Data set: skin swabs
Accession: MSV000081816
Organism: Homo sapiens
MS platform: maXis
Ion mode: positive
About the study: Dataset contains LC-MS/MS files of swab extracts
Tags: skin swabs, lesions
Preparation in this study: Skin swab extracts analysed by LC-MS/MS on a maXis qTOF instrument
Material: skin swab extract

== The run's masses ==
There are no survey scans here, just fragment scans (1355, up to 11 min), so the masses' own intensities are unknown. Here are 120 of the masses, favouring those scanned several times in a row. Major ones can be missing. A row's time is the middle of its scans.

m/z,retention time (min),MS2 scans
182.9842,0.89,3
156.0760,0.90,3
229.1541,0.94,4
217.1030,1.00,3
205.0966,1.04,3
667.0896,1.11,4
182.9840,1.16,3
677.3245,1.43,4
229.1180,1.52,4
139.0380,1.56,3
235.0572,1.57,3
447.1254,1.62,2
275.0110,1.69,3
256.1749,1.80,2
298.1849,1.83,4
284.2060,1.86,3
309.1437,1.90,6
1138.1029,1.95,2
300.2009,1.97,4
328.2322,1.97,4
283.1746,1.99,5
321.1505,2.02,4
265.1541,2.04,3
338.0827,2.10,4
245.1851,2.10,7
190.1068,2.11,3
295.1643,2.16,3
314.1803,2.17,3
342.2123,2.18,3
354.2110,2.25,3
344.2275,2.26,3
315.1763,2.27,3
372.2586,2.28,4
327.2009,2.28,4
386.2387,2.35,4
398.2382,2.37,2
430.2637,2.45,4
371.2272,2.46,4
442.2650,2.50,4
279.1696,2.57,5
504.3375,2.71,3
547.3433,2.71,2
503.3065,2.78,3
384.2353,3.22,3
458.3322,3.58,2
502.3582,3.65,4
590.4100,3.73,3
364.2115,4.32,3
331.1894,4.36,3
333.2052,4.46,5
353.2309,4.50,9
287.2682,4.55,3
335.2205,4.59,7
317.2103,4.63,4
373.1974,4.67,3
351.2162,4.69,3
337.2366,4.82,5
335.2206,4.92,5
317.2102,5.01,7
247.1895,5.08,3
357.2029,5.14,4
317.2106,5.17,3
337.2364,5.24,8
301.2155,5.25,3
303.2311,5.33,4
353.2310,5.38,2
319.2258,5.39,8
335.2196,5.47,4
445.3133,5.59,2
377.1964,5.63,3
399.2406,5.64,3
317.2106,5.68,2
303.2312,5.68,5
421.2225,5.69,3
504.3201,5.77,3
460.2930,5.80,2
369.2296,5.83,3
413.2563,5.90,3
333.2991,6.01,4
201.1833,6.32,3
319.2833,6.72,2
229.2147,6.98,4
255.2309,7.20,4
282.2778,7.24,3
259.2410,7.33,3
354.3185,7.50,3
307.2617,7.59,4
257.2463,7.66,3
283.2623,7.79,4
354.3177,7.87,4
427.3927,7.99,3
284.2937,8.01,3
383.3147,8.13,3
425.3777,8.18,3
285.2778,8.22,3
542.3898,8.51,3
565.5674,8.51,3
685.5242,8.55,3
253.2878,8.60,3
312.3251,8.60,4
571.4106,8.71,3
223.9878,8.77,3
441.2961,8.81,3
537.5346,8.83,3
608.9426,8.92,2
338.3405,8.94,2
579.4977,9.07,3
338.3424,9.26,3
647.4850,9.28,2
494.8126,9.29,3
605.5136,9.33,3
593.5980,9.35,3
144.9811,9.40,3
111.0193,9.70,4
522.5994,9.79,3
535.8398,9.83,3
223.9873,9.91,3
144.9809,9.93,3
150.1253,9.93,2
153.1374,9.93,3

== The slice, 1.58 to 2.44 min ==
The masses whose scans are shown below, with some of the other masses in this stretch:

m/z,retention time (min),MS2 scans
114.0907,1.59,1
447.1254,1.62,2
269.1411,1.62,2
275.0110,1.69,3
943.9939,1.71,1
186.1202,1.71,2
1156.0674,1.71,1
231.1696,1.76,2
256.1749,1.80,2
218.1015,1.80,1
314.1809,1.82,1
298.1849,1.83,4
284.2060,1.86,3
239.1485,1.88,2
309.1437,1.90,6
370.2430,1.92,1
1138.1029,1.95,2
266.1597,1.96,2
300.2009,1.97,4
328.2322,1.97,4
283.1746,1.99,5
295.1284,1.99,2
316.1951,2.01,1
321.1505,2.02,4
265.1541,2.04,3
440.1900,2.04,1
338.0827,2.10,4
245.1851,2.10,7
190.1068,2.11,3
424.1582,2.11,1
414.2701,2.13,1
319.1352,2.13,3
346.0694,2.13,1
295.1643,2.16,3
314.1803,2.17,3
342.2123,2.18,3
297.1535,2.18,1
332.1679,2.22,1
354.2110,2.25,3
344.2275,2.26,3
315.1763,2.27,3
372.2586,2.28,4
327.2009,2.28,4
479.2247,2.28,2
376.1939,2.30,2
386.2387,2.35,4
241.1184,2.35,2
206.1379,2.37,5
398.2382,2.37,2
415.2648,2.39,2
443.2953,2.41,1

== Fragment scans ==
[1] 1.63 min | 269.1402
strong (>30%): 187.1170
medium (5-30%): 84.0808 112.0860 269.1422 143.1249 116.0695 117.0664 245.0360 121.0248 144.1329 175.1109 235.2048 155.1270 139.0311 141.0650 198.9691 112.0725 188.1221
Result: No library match. No formula scored well. By mass alone: 84.0808 C5H10N+. Possible markers: 84.0808 (lysine or pipecolate immonium).

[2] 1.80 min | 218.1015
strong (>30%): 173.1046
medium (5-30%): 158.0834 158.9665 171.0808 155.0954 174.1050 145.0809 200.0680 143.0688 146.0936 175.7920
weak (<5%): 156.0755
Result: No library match. Ranked ion formulas (unconfirmed): C9H16NO5+ 0.24. Precursor loses C2H5NO2 to 143.0688.

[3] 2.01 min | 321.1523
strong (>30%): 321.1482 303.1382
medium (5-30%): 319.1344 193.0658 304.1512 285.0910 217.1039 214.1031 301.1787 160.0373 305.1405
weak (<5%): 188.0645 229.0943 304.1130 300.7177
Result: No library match. Ranked ion formulas (unconfirmed): C18H25O3S+ 0.32.

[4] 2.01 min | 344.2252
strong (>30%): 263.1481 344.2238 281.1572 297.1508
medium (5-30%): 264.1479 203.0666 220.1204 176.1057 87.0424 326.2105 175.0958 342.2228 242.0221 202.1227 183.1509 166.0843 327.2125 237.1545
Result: Best ion formula, uncertain: C14H34NO8+. A better scan would help confirm this.

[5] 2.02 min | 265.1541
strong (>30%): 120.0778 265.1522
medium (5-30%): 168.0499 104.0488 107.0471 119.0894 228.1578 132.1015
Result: Ion C14H21N2O3+, likely [M+H]+ of C14H20N2O3; structure open. A better scan would help confirm this. Confidence 0.87.
Chance of each structure for C14H20N2O3 [M+H]+:
- Phenylalanylvaline, CC(C)C(NC(=O)C(N)Cc1ccccc1)C(=O)O 0.16
- other 0.84
Assigned peaks:
- 104.0488 C7H6N+
- 107.0471 C7H7O+
- 132.1015 C6H14NO2+
- 265.1522 precursor

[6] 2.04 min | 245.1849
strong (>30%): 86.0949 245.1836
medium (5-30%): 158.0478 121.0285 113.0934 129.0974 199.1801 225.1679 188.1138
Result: Ion C12H25N2O3+, likely [M+H]+ of C12H24N2O3; structure open. Confidence 0.75. Class: Carboxylic acids and derivatives.
Chance of each structure for C12H24N2O3 [M+H]+:
- Leucylleucine, CC(C)CC(N)C(=O)NC(CC(C)C)C(=O)O 0.34
- H-Leu-Ile-OH, CCC(C)C(NC(=O)C(N)CC(C)C)C(=O)O 0.04
- other 0.62
Assigned peaks:
- 86.0949 C5H12N+
- 121.0285 C7H5O2+
- 199.1801 C11H23N2O+
- 245.1836 precursor

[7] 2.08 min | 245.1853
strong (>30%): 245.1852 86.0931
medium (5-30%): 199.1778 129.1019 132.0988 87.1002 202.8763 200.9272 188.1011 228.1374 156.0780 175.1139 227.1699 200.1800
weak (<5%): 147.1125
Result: Ion C12H25N2O3+, likely [M+H]+ of C12H24N2O3; structure open.

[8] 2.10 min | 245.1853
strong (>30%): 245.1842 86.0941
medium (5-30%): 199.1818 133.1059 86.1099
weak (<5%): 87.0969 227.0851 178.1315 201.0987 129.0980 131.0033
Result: The ion is C12H25N2O3+. A better scan would help confirm this.

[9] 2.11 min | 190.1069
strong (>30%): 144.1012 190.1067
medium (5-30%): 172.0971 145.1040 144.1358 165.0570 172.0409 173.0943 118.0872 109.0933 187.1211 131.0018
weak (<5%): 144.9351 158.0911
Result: The ion is C8H16NO4+. Confidence 0.98. Class: Carboxylic acids and derivatives. A better scan would help confirm this.
Assigned peaks:
- 118.0872 C5H12NO2+
- 144.1012 C7H14NO2+
- 172.0971 C8H14NO3+
- 190.1067 precursor

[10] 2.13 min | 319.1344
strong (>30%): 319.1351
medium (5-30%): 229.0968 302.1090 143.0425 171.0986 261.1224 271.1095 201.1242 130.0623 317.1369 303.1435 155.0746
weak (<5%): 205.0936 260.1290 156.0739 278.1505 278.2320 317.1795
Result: The ion is C12H24NaO8+. This ion alone may not settle the call.

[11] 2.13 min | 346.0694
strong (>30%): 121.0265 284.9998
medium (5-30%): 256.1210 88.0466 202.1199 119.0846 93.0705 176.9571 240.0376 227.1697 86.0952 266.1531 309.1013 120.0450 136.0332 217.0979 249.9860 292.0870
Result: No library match. No formula scored well. By mass alone: 93.0705 C7H9+, 86.0952 C5H12N+. Possible markers: 86.0952 (leucine or isoleucine immonium).

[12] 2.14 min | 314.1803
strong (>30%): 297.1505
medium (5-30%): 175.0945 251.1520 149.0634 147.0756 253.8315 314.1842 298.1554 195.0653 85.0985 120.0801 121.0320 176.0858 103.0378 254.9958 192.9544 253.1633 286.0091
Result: The ion is C12H28NO8+. A better scan would help confirm this. Some main peaks are unassigned, so the spectrum may be mixed.

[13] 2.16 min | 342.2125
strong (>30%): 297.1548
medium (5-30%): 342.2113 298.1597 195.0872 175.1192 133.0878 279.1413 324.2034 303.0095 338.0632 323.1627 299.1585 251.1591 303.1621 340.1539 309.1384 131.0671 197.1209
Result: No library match. Ranked ion formulas (unconfirmed): C14H32NO8+ 0.51. The first would be C14H31NO8 as [M+H]+. Assuming C14H32NO8+: fragments: 324.2034 C14H30NO7+, 297.1548 C12H25O8+, 279.1413 C12H23O7+, 195.0872 C7H15O6+. Precursor loses C2H7N to 297.1548.

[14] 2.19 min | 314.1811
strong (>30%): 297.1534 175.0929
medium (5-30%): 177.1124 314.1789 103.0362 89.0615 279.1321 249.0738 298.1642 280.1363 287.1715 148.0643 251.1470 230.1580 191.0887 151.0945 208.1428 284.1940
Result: Ion C12H28NO8+, likely [M+NH4]+ of C12H24O8; structure open. A better scan would help confirm this. Confidence 0.90.
Assigned peaks:
- 89.0615 C4H9O2+
- 151.0945 C6H15O4+
- 177.1124 C8H17O4+
- 251.1470 C11H23O6+
- 280.1363 C11H22NO7+
- 297.1534 C12H25O8+
- 314.1789 precursor

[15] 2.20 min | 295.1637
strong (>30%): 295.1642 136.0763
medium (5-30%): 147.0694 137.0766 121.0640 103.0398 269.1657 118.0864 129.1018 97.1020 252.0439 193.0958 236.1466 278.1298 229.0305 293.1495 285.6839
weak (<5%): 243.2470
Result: Tentatively H-Tyr-Leu-OH, CC(C)CC(NC(=O)C(N)Cc1ccc(O)cc1)C(=O)O or a related isomer (C15H22N2O4, [M+H]+). Confidence 0.53. Class: Carboxylic acids and derivatives.
Chance of each structure for C15H22N2O4 [M+H]+:
- H-Tyr-Leu-OH, CC(C)CC(NC(=O)C(N)Cc1ccc(O)cc1)C(=O)O 0.14
- other 0.86
Assigned peaks:
- 97.1020 C7H13+
- 103.0398 C4H7O3+
- 118.0864 C5H12NO2+
- 121.0640 C8H9O+
- 129.1018 C6H13N2O+
- 136.0763 C8H10NO+
- 193.0958 C10H13N2O2+
- 295.1642 precursor

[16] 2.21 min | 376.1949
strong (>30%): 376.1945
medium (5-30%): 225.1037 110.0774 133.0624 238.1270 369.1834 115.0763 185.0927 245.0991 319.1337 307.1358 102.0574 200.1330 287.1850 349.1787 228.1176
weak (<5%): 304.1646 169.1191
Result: Ion C15H31NNaO8+, likely [M+Na]+ of C15H31NO8; structure open. This ion alone may not settle the call. Confidence 0.87.
Assigned peaks:
- 115.0763 C6H11O2+
- 169.1191 C8H18NaO2+
- 228.1176 C9H19NNaO4+
- 238.1270 C9H20NO6+
- 245.0991 C9H18NaO6+
- 319.1337 C12H24NaO8+
- 349.1787 C14H30NaO8+
- 376.1945 precursor

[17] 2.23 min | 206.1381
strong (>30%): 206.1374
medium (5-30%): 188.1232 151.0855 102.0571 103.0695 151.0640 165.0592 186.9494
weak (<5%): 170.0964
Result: Best ion formula, uncertain: C9H20NO4+. A better scan would help confirm this.

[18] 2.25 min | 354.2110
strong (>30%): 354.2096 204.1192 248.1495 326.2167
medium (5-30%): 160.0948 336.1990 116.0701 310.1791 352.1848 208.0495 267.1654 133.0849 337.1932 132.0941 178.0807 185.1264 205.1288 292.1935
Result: Comes out with scan 16, and the two masses fit one molecule, C15H31NO8, as [M+Na]+ there and [M+H]+ here. So this ion is probably C15H32NO8+.
Assigned peaks:
- 116.0701 C5H10NO2+
- 133.0849 C6H13O3+
- 160.0948 C7H14NO3+
- 248.1495 C11H22NO5+
- 326.2167 C14H32NO7+
- 336.1990 C15H30NO7+
- 354.2096 precursor

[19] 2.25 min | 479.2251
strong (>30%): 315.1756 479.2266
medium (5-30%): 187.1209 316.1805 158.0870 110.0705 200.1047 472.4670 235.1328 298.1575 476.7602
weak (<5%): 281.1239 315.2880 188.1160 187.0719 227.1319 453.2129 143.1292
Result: Best ion formula, uncertain: C20H40KO10+. This ion alone may not settle the call.

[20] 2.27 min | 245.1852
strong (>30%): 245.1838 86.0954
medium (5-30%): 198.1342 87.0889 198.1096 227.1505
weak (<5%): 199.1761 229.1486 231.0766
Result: Best ion formula, uncertain: C12H25N2O3+. Confidence 0.66. Class: Carboxylic acids and derivatives.
Chance of each structure for C12H24N2O3 [M+H]+:
- Leucylleucine, CC(C)CC(N)C(=O)NC(CC(C)C)C(=O)O 0.34
- H-Leu-Ile-OH, CCC(C)C(NC(=O)C(N)CC(C)C)C(=O)O 0.03
- other 0.63
Assigned peaks:
- 86.0954 C5H12N+
- 245.1838 precursor

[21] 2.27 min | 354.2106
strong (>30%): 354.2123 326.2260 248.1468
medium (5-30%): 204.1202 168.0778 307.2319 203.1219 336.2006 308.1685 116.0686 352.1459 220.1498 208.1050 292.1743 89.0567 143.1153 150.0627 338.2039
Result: Appears at about the same time as scan 16, and together they fit one molecule, C15H31NO8, as [M+Na]+ there and [M+H]+ here. So this ion is probably C15H32NO8+.

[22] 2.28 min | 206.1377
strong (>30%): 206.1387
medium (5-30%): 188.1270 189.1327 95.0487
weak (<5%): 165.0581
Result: Ion C9H20NO4+, likely [M+H]+ of C9H19NO4; structure open. Confidence 0.83.
Chance of each structure for C9H19NO4 [M+H]+:
- Dexpanthenol, CC(C)(CO)C(O)C(=O)NCCCO 0.42
- other 0.58
Assigned peaks:
- 95.0487 C6H7O+
- 188.1270 C9H18NO3+
- 206.1387 precursor

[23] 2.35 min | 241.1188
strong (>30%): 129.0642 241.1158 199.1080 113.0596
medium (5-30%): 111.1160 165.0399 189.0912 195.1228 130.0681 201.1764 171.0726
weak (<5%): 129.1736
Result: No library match. Ranked ion formulas (unconfirmed): C11H17N2O4+ 0.53. The first would be C11H16N2O4 as [M+H]+. Assuming C11H17N2O4+: assigned ions: 199.1080 C9H15N2O3+, 129.0642 C5H9N2O2+, 113.0596 C6H9O2+, 111.1160 C8H15+. Precursor loses C2H2O to 199.1080.

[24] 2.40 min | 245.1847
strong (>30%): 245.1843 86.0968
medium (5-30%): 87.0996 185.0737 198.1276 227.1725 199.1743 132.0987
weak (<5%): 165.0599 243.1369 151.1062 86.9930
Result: Ion C12H25N2O3+, likely [M+H]+ of C12H24N2O3; structure open. Confidence 1.00. Class: Carboxylic acids and derivatives.
Chance of each structure for C12H24N2O3 [M+H]+:
- H-Leu-Ile-OH, CCC(C)C(NC(=O)C(N)CC(C)C)C(=O)O 0.11
- H-Ile-Leu-OH, CCC(C)C(N)C(=O)NC(CC(C)C)C(=O)O 0.04
- other 0.85
Assigned peaks:
- 86.0968 C5H12N+
- 227.1725 C12H23N2O2+
- 245.1843 precursor

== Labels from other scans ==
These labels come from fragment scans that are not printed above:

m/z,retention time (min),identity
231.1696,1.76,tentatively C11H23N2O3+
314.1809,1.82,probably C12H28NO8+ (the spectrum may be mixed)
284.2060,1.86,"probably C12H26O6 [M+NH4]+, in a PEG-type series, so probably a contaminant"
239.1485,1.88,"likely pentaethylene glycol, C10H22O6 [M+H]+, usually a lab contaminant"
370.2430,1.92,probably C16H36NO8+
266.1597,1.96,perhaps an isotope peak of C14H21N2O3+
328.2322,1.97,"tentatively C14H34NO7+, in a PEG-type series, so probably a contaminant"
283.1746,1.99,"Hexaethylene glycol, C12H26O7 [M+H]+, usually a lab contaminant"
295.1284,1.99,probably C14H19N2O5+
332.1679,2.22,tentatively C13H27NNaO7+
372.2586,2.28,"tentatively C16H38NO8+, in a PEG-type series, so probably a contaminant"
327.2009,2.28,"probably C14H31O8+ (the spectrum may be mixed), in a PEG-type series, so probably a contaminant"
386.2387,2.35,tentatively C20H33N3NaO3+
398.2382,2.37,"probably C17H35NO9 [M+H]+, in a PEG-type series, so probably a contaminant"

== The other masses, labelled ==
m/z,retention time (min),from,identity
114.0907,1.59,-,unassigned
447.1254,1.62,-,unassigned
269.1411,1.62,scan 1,unassigned
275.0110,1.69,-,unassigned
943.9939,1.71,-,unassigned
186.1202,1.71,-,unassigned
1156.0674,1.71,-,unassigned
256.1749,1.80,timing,"probably [M+NH4]+ of the molecule that gives 239.1485 (likely pentaethylene glycol), usually a lab contaminant"
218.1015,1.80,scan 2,unassigned
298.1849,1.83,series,"likely a PEG-type polymer or detergent, in a series 44.026 Da apart in neutral mass"
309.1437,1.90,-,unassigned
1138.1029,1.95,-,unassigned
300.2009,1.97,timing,"probably [M+NH4]+ of the molecule that gives 283.1746 (Hexaethylene glycol), usually a lab contaminant"
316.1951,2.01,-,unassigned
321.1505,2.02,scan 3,unassigned
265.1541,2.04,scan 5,probably C14H20N2O3 [M+H]+
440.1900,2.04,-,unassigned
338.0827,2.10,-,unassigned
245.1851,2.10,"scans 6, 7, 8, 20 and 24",probably C12H24N2O3 [M+H]+
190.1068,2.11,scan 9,probably C8H16NO4+
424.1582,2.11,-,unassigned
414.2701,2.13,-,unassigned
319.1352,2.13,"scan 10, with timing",probably [M+Na]+ of the molecule that gives 314.1803 (C12H24O8)
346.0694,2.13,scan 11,unassigned
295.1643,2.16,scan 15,"tentatively H-Tyr-Leu-OH or an isomer, C15H22N2O4 [M+H]+"
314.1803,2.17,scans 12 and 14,probably C12H24O8 [M+NH4]+
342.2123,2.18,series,"likely a PEG-type polymer or detergent, in a series 44.026 Da apart in neutral mass"
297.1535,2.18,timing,probably [M+H]+ of the molecule that gives 314.1803 (C12H24O8)
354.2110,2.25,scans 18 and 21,"probably C15H31NO8 [M+H]+, in a PEG-type series, so probably a contaminant"
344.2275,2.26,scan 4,"tentatively C14H34NO8+, in a PEG-type series, so probably a contaminant"
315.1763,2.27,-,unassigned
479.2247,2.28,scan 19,tentatively C20H40KO10+
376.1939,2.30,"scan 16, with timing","probably [M+Na]+ of the molecule that gives 354.2110 (C15H31NO8), in a PEG-type series, so probably a contaminant"
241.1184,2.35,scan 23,unassigned
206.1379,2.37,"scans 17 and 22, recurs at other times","probably C9H19NO4 [M+H]+ (perhaps background, or a peak's tail)"
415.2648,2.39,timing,"probably [M+NH4]+ of the molecule that gives 398.2382 (C17H35NO9), in a PEG-type series, so probably a contaminant"
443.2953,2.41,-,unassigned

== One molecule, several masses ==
- At 1.88 min, 2 masses probably come from one molecule, likely pentaethylene glycol (C10H22O6), usually a lab contaminant: 239.1485 [M+H]+ and 256.1749 [M+NH4]+.
- At 1.99 min, 2 masses probably come from one molecule, Hexaethylene glycol (C12H26O7), usually a lab contaminant: 283.1746 [M+H]+ and 300.2009 [M+NH4]+.
- At 2.17 min, 3 masses probably come from one molecule, C12H24O8: 314.1803 [M+NH4]+, 297.1535 [M+H]+ and 319.1352 [M+Na]+.
- At 2.25 min, 2 masses probably come from one molecule, C15H31NO8, in a PEG-type series, so probably a contaminant: 354.2110 [M+H]+ and 376.1939 [M+Na]+.
- At 2.37 min, 2 masses probably come from one molecule, C17H35NO9, in a PEG-type series, so probably a contaminant: 398.2382 [M+H]+ and 415.2648 [M+NH4]+.